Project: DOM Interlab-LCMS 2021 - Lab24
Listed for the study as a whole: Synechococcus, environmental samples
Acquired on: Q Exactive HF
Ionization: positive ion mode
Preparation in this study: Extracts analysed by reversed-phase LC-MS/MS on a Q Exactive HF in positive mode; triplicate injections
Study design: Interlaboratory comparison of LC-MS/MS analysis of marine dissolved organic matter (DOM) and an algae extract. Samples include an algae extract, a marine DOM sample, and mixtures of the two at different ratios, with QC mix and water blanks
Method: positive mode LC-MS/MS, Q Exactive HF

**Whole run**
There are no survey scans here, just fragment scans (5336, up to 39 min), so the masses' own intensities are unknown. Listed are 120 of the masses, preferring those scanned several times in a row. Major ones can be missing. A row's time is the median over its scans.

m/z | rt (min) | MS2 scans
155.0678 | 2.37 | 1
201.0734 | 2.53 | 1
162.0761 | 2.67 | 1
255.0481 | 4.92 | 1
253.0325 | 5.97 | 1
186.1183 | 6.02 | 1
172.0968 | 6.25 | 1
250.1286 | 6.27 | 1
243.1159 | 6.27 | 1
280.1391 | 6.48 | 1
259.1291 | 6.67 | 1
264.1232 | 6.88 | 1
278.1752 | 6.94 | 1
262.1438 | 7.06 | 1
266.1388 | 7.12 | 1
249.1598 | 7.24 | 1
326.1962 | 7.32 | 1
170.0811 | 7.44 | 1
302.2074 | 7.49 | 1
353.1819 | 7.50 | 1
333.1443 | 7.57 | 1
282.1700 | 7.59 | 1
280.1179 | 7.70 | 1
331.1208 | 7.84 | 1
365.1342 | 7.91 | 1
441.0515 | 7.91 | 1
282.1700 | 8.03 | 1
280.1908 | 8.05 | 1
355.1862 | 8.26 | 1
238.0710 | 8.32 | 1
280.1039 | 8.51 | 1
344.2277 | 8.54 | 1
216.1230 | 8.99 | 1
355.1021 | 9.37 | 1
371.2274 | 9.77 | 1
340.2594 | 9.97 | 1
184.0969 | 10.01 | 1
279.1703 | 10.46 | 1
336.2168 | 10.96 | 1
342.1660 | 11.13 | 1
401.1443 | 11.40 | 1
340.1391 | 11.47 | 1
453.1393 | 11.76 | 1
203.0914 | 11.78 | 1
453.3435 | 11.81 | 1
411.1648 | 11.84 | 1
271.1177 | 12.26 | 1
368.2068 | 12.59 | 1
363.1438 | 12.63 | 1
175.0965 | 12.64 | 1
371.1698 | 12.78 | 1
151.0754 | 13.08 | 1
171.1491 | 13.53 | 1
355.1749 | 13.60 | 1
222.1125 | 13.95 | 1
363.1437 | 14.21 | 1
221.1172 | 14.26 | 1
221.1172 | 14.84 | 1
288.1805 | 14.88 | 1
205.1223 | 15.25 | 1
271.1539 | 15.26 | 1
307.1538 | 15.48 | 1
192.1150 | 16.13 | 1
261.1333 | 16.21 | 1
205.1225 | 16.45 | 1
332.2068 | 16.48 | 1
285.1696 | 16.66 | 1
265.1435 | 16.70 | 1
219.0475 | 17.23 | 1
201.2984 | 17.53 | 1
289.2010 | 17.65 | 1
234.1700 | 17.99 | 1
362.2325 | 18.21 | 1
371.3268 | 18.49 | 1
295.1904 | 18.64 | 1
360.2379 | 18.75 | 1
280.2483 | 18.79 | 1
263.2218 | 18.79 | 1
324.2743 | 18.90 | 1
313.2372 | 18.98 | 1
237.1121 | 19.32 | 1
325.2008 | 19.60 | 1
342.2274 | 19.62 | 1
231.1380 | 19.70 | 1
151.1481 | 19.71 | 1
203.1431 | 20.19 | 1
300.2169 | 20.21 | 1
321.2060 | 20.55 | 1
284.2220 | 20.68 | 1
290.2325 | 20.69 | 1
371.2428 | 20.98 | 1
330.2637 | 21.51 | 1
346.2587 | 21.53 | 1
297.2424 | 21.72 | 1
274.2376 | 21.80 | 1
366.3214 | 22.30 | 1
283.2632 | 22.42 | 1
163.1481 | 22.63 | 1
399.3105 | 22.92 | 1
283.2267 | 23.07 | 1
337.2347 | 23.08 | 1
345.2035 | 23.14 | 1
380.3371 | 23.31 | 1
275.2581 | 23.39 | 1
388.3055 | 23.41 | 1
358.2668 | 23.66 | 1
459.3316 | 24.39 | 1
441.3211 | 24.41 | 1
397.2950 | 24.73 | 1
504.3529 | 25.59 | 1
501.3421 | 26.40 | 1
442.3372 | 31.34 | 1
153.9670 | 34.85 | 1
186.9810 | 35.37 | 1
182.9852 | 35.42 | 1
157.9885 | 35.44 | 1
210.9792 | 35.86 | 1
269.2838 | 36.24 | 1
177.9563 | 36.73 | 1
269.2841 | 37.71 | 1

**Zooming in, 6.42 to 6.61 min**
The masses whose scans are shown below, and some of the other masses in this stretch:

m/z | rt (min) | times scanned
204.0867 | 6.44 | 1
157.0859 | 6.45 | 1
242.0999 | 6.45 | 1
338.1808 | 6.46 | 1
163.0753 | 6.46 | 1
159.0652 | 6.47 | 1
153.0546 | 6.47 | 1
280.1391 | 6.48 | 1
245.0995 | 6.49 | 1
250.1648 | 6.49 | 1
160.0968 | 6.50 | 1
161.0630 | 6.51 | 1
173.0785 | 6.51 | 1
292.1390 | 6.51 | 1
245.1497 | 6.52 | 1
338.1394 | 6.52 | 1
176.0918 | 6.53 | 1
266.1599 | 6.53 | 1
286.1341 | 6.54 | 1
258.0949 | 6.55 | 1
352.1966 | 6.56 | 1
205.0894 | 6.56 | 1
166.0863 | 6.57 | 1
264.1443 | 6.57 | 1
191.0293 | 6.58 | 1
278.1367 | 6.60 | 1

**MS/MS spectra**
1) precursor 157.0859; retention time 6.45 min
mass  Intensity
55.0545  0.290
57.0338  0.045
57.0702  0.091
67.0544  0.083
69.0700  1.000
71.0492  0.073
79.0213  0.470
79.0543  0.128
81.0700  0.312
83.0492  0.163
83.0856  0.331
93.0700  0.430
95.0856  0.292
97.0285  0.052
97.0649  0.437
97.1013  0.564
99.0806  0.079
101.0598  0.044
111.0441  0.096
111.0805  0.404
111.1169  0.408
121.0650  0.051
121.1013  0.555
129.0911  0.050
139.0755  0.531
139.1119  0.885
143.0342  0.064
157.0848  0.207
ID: Ion C8H13O3+, likely [M+H]+ of C8H12O3; structure open.
Fragment ions: 157.0848 precursor | 139.0755 C8H11O2+ (loss of H2O) | 129.0911 C7H13O2+ (loss of CO) | 121.0650 C8H9O+ (loss of 2 H2O) | 111.0805 C7H11O+ (loss of CH2O2) | 111.0441 C6H7O2+ (loss of C2H6O) | 101.0598 C5H9O2+ (loss of C3H4O) | 99.0806 C6H11O+ (loss of C2H2O2) | 97.0649 C6H9O+ (loss of C2H4O2) | 97.0285 C5H5O2+ (loss of C3H8O) | 95.0856 C7H11+ (loss of CH2O3) | 93.0700 C7H9+ (loss of CH2O2 + H2O) | 83.0856 C6H11+ (loss of C2H2O3) | 83.0492 C5H7O+ (loss of C3H6O2) | 81.0700 C6H9+ (loss of C2H4O3) | 79.0543 C6H7+ (loss of C2H6O3) | 71.0492 C4H7O+ (loss of C4H6O2) | 69.0700 C5H9+ (loss of C3H4O3) | 67.0544 C5H7+ (loss of C3H6O3) | 57.0702 C4H9+ | 57.0338 C3H5O+ | 55.0545 C4H7+

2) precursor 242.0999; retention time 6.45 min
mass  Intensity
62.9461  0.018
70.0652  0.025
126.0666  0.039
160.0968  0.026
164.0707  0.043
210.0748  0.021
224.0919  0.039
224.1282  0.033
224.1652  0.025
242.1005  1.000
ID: Composition C9H17NNaO5+; not identified further. Another ion of the same compound would help confirm this.

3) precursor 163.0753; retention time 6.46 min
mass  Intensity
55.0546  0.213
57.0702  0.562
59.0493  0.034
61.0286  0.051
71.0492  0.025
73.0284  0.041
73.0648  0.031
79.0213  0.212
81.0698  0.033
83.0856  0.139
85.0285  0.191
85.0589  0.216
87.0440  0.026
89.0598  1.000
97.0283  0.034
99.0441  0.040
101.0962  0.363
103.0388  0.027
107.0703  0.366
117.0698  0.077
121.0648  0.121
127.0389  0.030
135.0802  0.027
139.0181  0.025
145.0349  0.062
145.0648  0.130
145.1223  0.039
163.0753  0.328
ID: Composition C10H11O2+; not identified further.

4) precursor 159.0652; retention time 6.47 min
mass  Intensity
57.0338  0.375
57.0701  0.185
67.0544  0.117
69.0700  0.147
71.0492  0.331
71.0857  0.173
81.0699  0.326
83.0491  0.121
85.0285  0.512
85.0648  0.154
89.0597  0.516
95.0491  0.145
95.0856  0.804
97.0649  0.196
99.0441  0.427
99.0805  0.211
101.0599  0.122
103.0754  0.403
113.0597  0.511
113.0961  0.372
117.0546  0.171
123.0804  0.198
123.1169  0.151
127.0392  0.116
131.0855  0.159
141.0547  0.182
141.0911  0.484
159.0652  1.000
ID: Composition C7H11O4+; not identified further.
Fragment ions: 159.0652 precursor | 141.0547 C7H9O3+ (loss of H2O) | 127.0392 C6H7O3+ (loss of CH4O) | 117.0546 C5H9O3+ (loss of C2H2O) | 113.0597 C6H9O2+ (loss of CH2O2) | 103.0754 C5H11O2+ (loss of C2O2) | 101.0599 C5H9O2+ (loss of C2H2O2) | 99.0441 C5H7O2+ (loss of C2H4O2) | 97.0649 C6H9O+ (loss of CH2O3) | 95.0491 C6H7O+ (loss of CH2O2 + H2O) | 89.0597 C4H9O2+ (loss of C3H2O2) | 85.0648 C5H9O+ (loss of C2H2O3) | 85.0285 C4H5O2+ (loss of C3H6O2) | 83.0491 C5H7O+ (loss of C2H4O3) | 81.0699 C6H9+ (loss of CH2O4) | 71.0857 C5H11+ (loss of C2O4) | 71.0492 C4H7O+ (loss of C3H4O3) | 69.0700 C5H9+ (loss of C2H2O4) | 67.0544 C5H7+ (loss of C2H4O4) | 57.0701 C4H9+ | 57.0338 C3H5O+

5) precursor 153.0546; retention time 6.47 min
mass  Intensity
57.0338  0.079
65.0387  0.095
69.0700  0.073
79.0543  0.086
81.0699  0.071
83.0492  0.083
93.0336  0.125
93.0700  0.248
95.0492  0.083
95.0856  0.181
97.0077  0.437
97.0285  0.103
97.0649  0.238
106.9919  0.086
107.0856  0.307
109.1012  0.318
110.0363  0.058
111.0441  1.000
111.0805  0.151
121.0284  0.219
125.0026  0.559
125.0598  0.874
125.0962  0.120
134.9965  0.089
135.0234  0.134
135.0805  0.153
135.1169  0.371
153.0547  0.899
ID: Ion C8H9O3+, likely [M+H]+ of C8H8O3; structure open.
Fragment ions: 153.0547 precursor | 125.0598 C7H9O2+ (loss of CO) | 121.0284 C7H5O2+ (loss of CH4O) | 111.0441 C6H7O2+ (loss of C2H2O) | 97.0649 C6H9O+ (loss of C2O2) | 97.0285 C5H5O2+ (loss of C3H4O) | 95.0492 C6H7O+ (loss of C2H2O2) | 93.0336 C6H5O+ (loss of C2H4O2) | 83.0492 C5H7O+ (loss of C3H2O2) | 81.0699 C6H9+ (loss of C2O3) | 79.0543 C6H7+ (loss of C2H2O3) | 69.0700 C5H9+ (loss of C3O3) | 65.0387 C5H5+ (loss of C3H4O3) | 57.0338 C3H5O+ (loss of C5H4O2)

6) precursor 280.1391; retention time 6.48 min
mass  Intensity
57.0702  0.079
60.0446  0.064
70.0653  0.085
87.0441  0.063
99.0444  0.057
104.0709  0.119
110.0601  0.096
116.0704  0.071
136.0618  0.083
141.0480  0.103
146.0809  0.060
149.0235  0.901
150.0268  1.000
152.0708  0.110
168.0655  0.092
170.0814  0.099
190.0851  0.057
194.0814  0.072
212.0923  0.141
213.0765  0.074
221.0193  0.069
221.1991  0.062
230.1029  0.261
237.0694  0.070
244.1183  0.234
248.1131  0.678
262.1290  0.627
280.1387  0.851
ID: Ion C11H22NO7+, likely [M+H]+ of C11H21NO7; structure open.
Fragment ions: 280.1387 precursor | 262.1290 C11H20NO6+ (loss of H2O) | 248.1131 C10H18NO6+ (loss of CH4O) | 244.1183 C11H18NO5+ (loss of 2 H2O) | 230.1029 C10H16NO5+ | 213.0765 C10H13O5+ | 212.0923 C10H14NO4+ | 194.0814 C10H12NO3+ | 170.0814 C8H12NO3+ | 168.0655 C8H10NO3+ | 152.0708 C8H10NO2+ | 149.0235 C8H5O3+ | 146.0809 C6H12NO3+ | 116.0704 C5H10NO2+ | 110.0601 C6H8NO+ | 104.0709 C4H10NO2+ | 99.0444 C5H7O2+ | 87.0441 C4H7O2+ | 70.0653 C4H8N+ | 60.0446 C2H6NO+ | 57.0702 C4H9+

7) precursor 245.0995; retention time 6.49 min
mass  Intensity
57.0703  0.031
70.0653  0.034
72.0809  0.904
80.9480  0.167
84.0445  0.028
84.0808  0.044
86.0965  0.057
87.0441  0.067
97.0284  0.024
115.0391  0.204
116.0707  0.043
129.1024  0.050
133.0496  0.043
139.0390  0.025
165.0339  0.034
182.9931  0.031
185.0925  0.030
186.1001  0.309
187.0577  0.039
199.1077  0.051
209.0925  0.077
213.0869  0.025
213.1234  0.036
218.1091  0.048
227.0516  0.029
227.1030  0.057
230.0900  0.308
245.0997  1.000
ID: By mass alone: 129.1024 C6H13N2O+, 87.0441 C4H7O2+, 86.0965 C5H12N+, 72.0809 C4H10N+.

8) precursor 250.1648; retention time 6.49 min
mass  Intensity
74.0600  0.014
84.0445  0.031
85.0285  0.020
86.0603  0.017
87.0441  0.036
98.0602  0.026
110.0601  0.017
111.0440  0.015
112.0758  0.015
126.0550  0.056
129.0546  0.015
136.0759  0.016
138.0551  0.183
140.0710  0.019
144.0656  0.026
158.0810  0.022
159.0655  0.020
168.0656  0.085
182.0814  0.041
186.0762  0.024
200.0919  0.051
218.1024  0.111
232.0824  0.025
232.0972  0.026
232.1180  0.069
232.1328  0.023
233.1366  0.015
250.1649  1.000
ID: Ion formula probably C11H24NO5+. This spectrum alone may not be enough to confirm it.

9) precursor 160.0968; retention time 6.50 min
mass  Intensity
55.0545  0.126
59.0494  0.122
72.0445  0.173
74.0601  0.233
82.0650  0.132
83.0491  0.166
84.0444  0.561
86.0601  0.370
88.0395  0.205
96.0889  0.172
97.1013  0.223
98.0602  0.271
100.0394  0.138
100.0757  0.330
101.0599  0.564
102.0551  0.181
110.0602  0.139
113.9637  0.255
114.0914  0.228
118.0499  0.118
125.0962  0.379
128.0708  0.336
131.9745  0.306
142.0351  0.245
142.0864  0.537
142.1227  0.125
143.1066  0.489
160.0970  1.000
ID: Composition C7H14NO3+; not identified further. Possibly formed in the source.
Fragment ions: 160.0970 precursor | 142.0864 C7H12NO2+ (loss of H2O) | 128.0708 C6H10NO2+ (loss of CH4O) | 118.0499 C4H8NO3+ (loss of C3H6) | 114.0914 C6H12NO+ (loss of CH2O2) | 110.0602 C6H8NO+ | 102.0551 C4H8NO2+ (loss of C3H6O) | 101.0599 C5H9O2+ (loss of C2H5NO) | 100.0757 C5H10NO+ (loss of C2H4O2) | 100.0394 C4H6NO2+ (loss of C3H8O) | 98.0602 C5H8NO+ (loss of C2H6O2) | 88.0395 C3H6NO2+ (loss of C4H8O) | 86.0601 C4H8NO+ (loss of C3H6O2) | 84.0444 C4H6NO+ (loss of C3H8O2) | 83.0491 C5H7O+ (loss of C2H7NO2) | 82.0650 C5H8N+ (loss of C2H6O3) | 74.0601 C3H8NO+ (loss of C4H6O2) | 72.0445 C3H6NO+ (loss of C4H8O2) | 59.0494 C3H7O+ | 55.0545 C4H7+

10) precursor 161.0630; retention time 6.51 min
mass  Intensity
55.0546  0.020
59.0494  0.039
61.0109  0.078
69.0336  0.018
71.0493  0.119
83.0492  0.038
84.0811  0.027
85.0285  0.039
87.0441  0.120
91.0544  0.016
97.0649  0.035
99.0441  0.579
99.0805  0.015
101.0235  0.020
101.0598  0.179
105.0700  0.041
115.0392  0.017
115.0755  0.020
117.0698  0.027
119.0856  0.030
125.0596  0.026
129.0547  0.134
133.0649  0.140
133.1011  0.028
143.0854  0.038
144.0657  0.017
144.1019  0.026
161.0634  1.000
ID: Ion formula probably C7H13O2S+. This spectrum alone may not be enough to confirm it.
Fragment ions: 161.0634 precursor | 125.0596 C7H9O2+ | 101.0598 C5H9O2+ (loss of C2H4S) | 99.0441 C5H7O2+ (loss of C2H6S) | 97.0649 C6H9O+ (loss of CH4OS) | 87.0441 C4H7O2+ (loss of C3H6S) | 85.0285 C4H5O2+ (loss of C3H8S) | 83.0492 C5H7O+ (loss of C2H6OS) | 71.0493 C4H7O+ (loss of C3H6OS) | 61.0109 C2H5S+ | 59.0494 C3H7O+

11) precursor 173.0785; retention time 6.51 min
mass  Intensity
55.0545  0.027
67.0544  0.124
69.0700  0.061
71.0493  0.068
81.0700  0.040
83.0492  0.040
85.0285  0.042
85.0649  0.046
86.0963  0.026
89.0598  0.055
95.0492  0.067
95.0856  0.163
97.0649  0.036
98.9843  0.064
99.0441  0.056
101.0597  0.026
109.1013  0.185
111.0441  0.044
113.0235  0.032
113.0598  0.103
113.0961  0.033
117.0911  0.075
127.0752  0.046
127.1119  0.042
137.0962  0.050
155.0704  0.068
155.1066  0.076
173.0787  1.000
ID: By mass alone: 117.0911 C6H13O2+, 113.0235 C5H5O3+, 101.0597 C5H9O2+, 99.0441 C5H7O2+, 89.0598 C4H9O2+. Often a marker: 89.0598 (polyethylene glycol unit); isomers are possible.

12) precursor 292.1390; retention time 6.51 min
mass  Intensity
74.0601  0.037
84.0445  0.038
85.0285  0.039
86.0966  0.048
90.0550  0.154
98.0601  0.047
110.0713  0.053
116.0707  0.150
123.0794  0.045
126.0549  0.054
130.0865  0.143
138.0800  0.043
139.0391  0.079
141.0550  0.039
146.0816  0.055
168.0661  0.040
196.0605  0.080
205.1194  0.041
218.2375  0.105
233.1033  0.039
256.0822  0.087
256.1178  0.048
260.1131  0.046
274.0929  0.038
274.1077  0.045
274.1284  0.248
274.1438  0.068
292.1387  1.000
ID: Ion formula probably C12H22NO7+.
Fragment ions: 292.1387 precursor | 274.1284 C12H20NO6+ (loss of H2O) | 260.1131 C11H18NO6+ (loss of CH4O) | 256.1178 C12H18NO5+ (loss of 2 H2O) | 196.0605 C9H10NO4+ | 146.0816 C6H12NO3+ | 141.0550 C7H9O3+ | 139.0391 C7H7O3+ | 130.0865 C6H12NO2+ | 126.0549 C6H8NO2+ | 116.0707 C5H10NO2+ | 98.0601 C5H8NO+ | 90.0550 C3H8NO2+ | 86.0966 C5H12N+ | 85.0285 C4H5O2+ | 84.0445 C4H6NO+ | 74.0601 C3H8NO+

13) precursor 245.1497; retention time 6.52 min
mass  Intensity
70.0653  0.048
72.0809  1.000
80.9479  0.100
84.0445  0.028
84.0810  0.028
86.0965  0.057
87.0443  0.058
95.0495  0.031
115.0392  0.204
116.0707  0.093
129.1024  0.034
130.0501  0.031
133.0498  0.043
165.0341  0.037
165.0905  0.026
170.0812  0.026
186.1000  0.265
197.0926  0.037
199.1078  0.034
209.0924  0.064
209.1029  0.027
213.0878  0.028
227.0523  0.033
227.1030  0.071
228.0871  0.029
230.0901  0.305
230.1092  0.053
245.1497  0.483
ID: Ion formula probably C11H21N2O4+.
Fragment ions: 245.1497 precursor | 133.0498 C5H9O4+ | 116.0707 C5H10NO2+ | 115.0392 C5H7O3+ | 87.0443 C4H7O2+ | 86.0965 C5H12N+ | 72.0809 C4H10N+ | 70.0653 C4H8N+

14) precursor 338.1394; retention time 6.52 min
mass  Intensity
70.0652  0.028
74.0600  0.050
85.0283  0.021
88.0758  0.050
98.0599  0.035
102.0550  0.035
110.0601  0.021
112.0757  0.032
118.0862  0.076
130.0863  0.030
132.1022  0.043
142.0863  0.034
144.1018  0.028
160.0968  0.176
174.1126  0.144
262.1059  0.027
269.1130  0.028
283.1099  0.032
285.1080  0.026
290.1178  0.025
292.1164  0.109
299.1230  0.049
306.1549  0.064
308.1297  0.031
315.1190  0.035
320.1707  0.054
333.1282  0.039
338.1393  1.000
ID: Precursor loses CH2O to 308.1297. By mass alone: 174.1126 C8H16NO3+, 160.0968 C7H14NO3+, 144.1018 C7H14NO2+, 142.0863 C7H12NO2+, 132.1022 C6H14NO2+, 130.0863 C6H12NO2+, 118.0862 C5H12NO2+, 112.0757 C6H10NO+, 110.0601 C6H8NO+, 102.0550 C4H8NO2+, 98.0599 C5H8NO+, 88.0758 C4H10NO+, 85.0283 C4H5O2+, 74.0600 C3H8NO+, 70.0652 C4H8N+. Often a marker: 70.0652 (proline immonium); isomers are possible.

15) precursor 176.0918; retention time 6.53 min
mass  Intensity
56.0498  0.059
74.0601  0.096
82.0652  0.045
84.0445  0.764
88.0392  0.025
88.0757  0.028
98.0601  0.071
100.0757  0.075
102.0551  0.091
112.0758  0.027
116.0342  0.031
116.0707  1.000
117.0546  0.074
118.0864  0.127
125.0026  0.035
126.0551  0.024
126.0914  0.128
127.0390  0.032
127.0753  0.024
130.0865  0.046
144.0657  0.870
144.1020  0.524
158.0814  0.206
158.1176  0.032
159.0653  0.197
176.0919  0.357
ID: Tentatively dimethyl 2-aminopentanedioate, COC(=O)CCC(N)C(=O)OC or a related isomer (C7H13NO4, [M+H]+). Class: Carboxylic acids and derivatives.
Fragment ions: 176.0919 precursor | 159.0653 C7H11O4+ (loss of NH3) | 158.0814 C7H12NO3+ (loss of H2O) | 144.0657 C6H10NO3+ (loss of CH4O) | 130.0865 C6H12NO2+ (loss of CH2O2) | 118.0864 C5H12NO2+ (loss of C2H2O2) | 117.0546 C5H9O3+ (loss of C2H5NO) | 116.0707 C5H10NO2+ (loss of C2H4O2) | 102.0551 C4H8NO2+ (loss of C3H6O2) | 100.0757 C5H10NO+ (loss of C2H4O3) | 98.0601 C5H8NO+ (loss of C2H6O3) | 84.0445 C4H6NO+ (loss of C3H8O3) | 82.0652 C5H8N+ (loss of C2H6O4) | 74.0601 C3H8NO+ | 56.0498 C3H6N+
Structure candidates for C7H13NO4 [M+H]+, most likely first: dimethyl 2-aminopentanedioate, COC(=O)CCC(N)C(=O)OC: 39% | none of these: 61%

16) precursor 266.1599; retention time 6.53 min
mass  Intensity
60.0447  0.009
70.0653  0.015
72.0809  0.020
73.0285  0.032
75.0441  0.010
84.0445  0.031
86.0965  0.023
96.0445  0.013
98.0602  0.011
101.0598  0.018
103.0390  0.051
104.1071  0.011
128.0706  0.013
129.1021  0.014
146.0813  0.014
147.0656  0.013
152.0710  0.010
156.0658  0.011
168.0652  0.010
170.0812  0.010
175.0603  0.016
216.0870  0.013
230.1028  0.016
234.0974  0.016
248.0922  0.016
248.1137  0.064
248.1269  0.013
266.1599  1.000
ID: Precursor loses C6H10O5 to 104.1071, C6H12O6 to 86.0965. By mass alone: 147.0656 C6H11O4+, 146.0813 C6H12NO3+, 129.1021 C6H13N2O+, 104.1071 C5H14NO+, 103.0390 C4H7O3+, 101.0598 C5H9O2+, 86.0965 C5H12N+, 75.0441 C3H7O2+, 73.0285 C3H5O2+, 72.0809 C4H10N+, 70.0653 C4H8N+, 60.0447 C2H6NO+. Often a marker: 104.1071 (choline), 86.0965 (leucine or isoleucine immonium), 70.0653 (proline immonium); isomers are possible.

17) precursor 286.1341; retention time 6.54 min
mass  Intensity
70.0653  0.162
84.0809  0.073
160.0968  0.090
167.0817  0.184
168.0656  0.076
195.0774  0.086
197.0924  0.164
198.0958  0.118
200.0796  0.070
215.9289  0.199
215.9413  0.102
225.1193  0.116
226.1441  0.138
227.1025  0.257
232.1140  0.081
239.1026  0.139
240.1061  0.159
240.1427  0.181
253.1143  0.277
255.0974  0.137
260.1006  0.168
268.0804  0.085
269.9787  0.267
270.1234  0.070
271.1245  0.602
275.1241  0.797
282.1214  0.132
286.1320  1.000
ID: By mass alone: 167.0817 C8H11N2O2+, 84.0809 C5H10N+, 70.0653 C4H8N+. Often a marker: 70.0653 (proline immonium); isomers are possible.

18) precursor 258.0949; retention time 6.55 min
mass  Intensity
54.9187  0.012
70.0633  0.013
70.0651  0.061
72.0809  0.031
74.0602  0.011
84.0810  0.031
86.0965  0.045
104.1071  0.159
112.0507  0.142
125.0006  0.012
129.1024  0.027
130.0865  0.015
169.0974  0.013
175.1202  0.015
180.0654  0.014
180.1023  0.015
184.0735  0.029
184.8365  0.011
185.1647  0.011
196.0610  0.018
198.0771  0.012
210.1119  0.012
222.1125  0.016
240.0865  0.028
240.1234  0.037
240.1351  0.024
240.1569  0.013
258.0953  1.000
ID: [M+Na]+ of C9H17NO6; probably Methyl 2-acetamido-2-deoxy-glucopyranoside, COC1OC(CO)C(O)C(O)C1NC(C)=O or a near isomer. Class: Organooxygen compounds. Another ion of the same compound would help confirm this.
Fragment ions: 258.0953 precursor | 198.0771 C9H12NO4+ | 180.0654 C9H10NO3+ | 130.0865 C6H12NO2+ | 104.1071 C5H14NO+ | 86.0965 C5H12N+ | 84.0810 C5H10N+ | 74.0602 C3H8NO+ | 72.0809 C4H10N+ | 70.0651 C4H8N+

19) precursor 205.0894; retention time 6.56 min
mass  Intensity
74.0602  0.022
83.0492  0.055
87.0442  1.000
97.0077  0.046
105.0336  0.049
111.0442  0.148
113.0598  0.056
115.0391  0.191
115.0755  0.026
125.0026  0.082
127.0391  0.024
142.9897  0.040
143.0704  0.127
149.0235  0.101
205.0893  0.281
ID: Ion formula probably C9H17O3S+.
Fragment ions: 205.0893 precursor | 143.0704 C7H11O3+ (loss of C2H6S) | 115.0391 C5H7O3+ (loss of C4H10S) | 113.0598 C6H9O2+ (loss of C3H8OS) | 111.0442 C6H7O2+ | 105.0336 C7H5O+ | 87.0442 C4H7O2+ | 83.0492 C5H7O+

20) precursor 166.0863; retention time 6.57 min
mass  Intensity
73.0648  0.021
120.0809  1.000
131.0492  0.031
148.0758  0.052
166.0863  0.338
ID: Phenylalanine, C9H11NO2, [M+H]+, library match (level 2). SMILES NC(Cc1ccccc1)C(=O)O Regioisomers cannot be ruled out by MS2. Compound class: Carboxylic acids and derivatives.
Fragment ions: 166.0863 precursor | 131.0492 C9H7O+ (loss of H2O + NH3) | 120.0809 C8H10N+ (loss of CH2O2)

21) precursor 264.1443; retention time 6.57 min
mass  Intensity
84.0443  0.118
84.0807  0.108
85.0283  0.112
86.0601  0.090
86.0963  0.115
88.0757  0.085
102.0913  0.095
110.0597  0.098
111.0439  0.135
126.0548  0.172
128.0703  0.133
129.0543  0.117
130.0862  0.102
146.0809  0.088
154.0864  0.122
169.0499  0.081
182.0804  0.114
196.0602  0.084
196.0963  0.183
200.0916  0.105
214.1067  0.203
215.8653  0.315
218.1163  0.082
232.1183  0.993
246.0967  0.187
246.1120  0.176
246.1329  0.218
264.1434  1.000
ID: Ion C11H22NO6+, likely [M+H]+ of C11H21NO6; structure open.
Fragment ions: 264.1434 precursor | 246.1329 C11H20NO5+ (loss of H2O) | 232.1183 C10H18NO5+ (loss of CH4O) | 214.1067 C10H16NO4+ | 200.0916 C9H14NO4+ | 196.0963 C10H14NO3+ | 182.0804 C9H12NO3+ | 169.0499 C8H9O4+ | 154.0864 C8H12NO2+ | 146.0809 C6H12NO3+ | 130.0862 C6H12NO2+ | 129.0543 C6H9O3+ | 128.0703 C6H10NO2+ | 126.0548 C6H8NO2+ | 111.0439 C6H7O2+ | 110.0597 C6H8NO+ | 102.0913 C5H12NO+ | 88.0757 C4H10NO+ | 86.0963 C5H12N+ | 86.0601 C4H8NO+ | 85.0283 C4H5O2+ | 84.0807 C5H10N+ | 84.0443 C4H6NO+

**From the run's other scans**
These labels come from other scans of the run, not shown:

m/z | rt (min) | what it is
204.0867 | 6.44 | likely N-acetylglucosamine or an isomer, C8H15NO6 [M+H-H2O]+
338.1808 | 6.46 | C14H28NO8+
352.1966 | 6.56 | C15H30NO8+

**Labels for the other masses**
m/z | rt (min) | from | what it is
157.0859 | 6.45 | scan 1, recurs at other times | probably C8H12O3 [M+H]+ (perhaps background, or a peak's tail)
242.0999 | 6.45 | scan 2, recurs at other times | probably C9H17NNaO5+ (perhaps background, or a peak's tail)
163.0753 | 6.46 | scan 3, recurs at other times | probably C10H11O2+ (perhaps background, or a peak's tail)
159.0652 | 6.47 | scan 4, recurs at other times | C7H11O4+ (perhaps background, or a peak's tail)
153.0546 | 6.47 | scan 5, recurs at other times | probably C8H8O3 [M+H]+ (perhaps background, or a peak's tail)
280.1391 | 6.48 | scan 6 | probably C11H21NO7 [M+H]+
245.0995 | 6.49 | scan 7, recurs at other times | no label (perhaps background, or a peak's tail)
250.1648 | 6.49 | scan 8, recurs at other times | tentatively C11H24NO5+ (perhaps background, or a peak's tail)
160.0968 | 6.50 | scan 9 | C7H14NO3+
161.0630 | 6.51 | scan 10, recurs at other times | tentatively C7H13O2S+ (perhaps background, or a peak's tail)
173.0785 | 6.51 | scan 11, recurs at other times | no label (perhaps background, or a peak's tail)
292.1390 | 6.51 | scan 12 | tentatively C12H22NO7+
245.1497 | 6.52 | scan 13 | tentatively C11H21N2O4+
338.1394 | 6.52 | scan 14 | no label
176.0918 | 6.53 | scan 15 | tentatively dimethyl 2-aminopentanedioate or an isomer, C7H13NO4 [M+H]+
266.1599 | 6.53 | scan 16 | no label
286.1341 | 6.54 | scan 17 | no label
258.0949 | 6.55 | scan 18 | likely Methyl 2-acetamido-2-deoxy-glucopyranoside or an isomer, C9H17NO6 [M+Na]+
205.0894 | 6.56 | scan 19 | tentatively C9H17O3S+
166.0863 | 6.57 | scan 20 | putatively Phenylalanine, C9H11NO2 [M+H]+
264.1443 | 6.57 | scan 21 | probably C11H21NO6 [M+H]+
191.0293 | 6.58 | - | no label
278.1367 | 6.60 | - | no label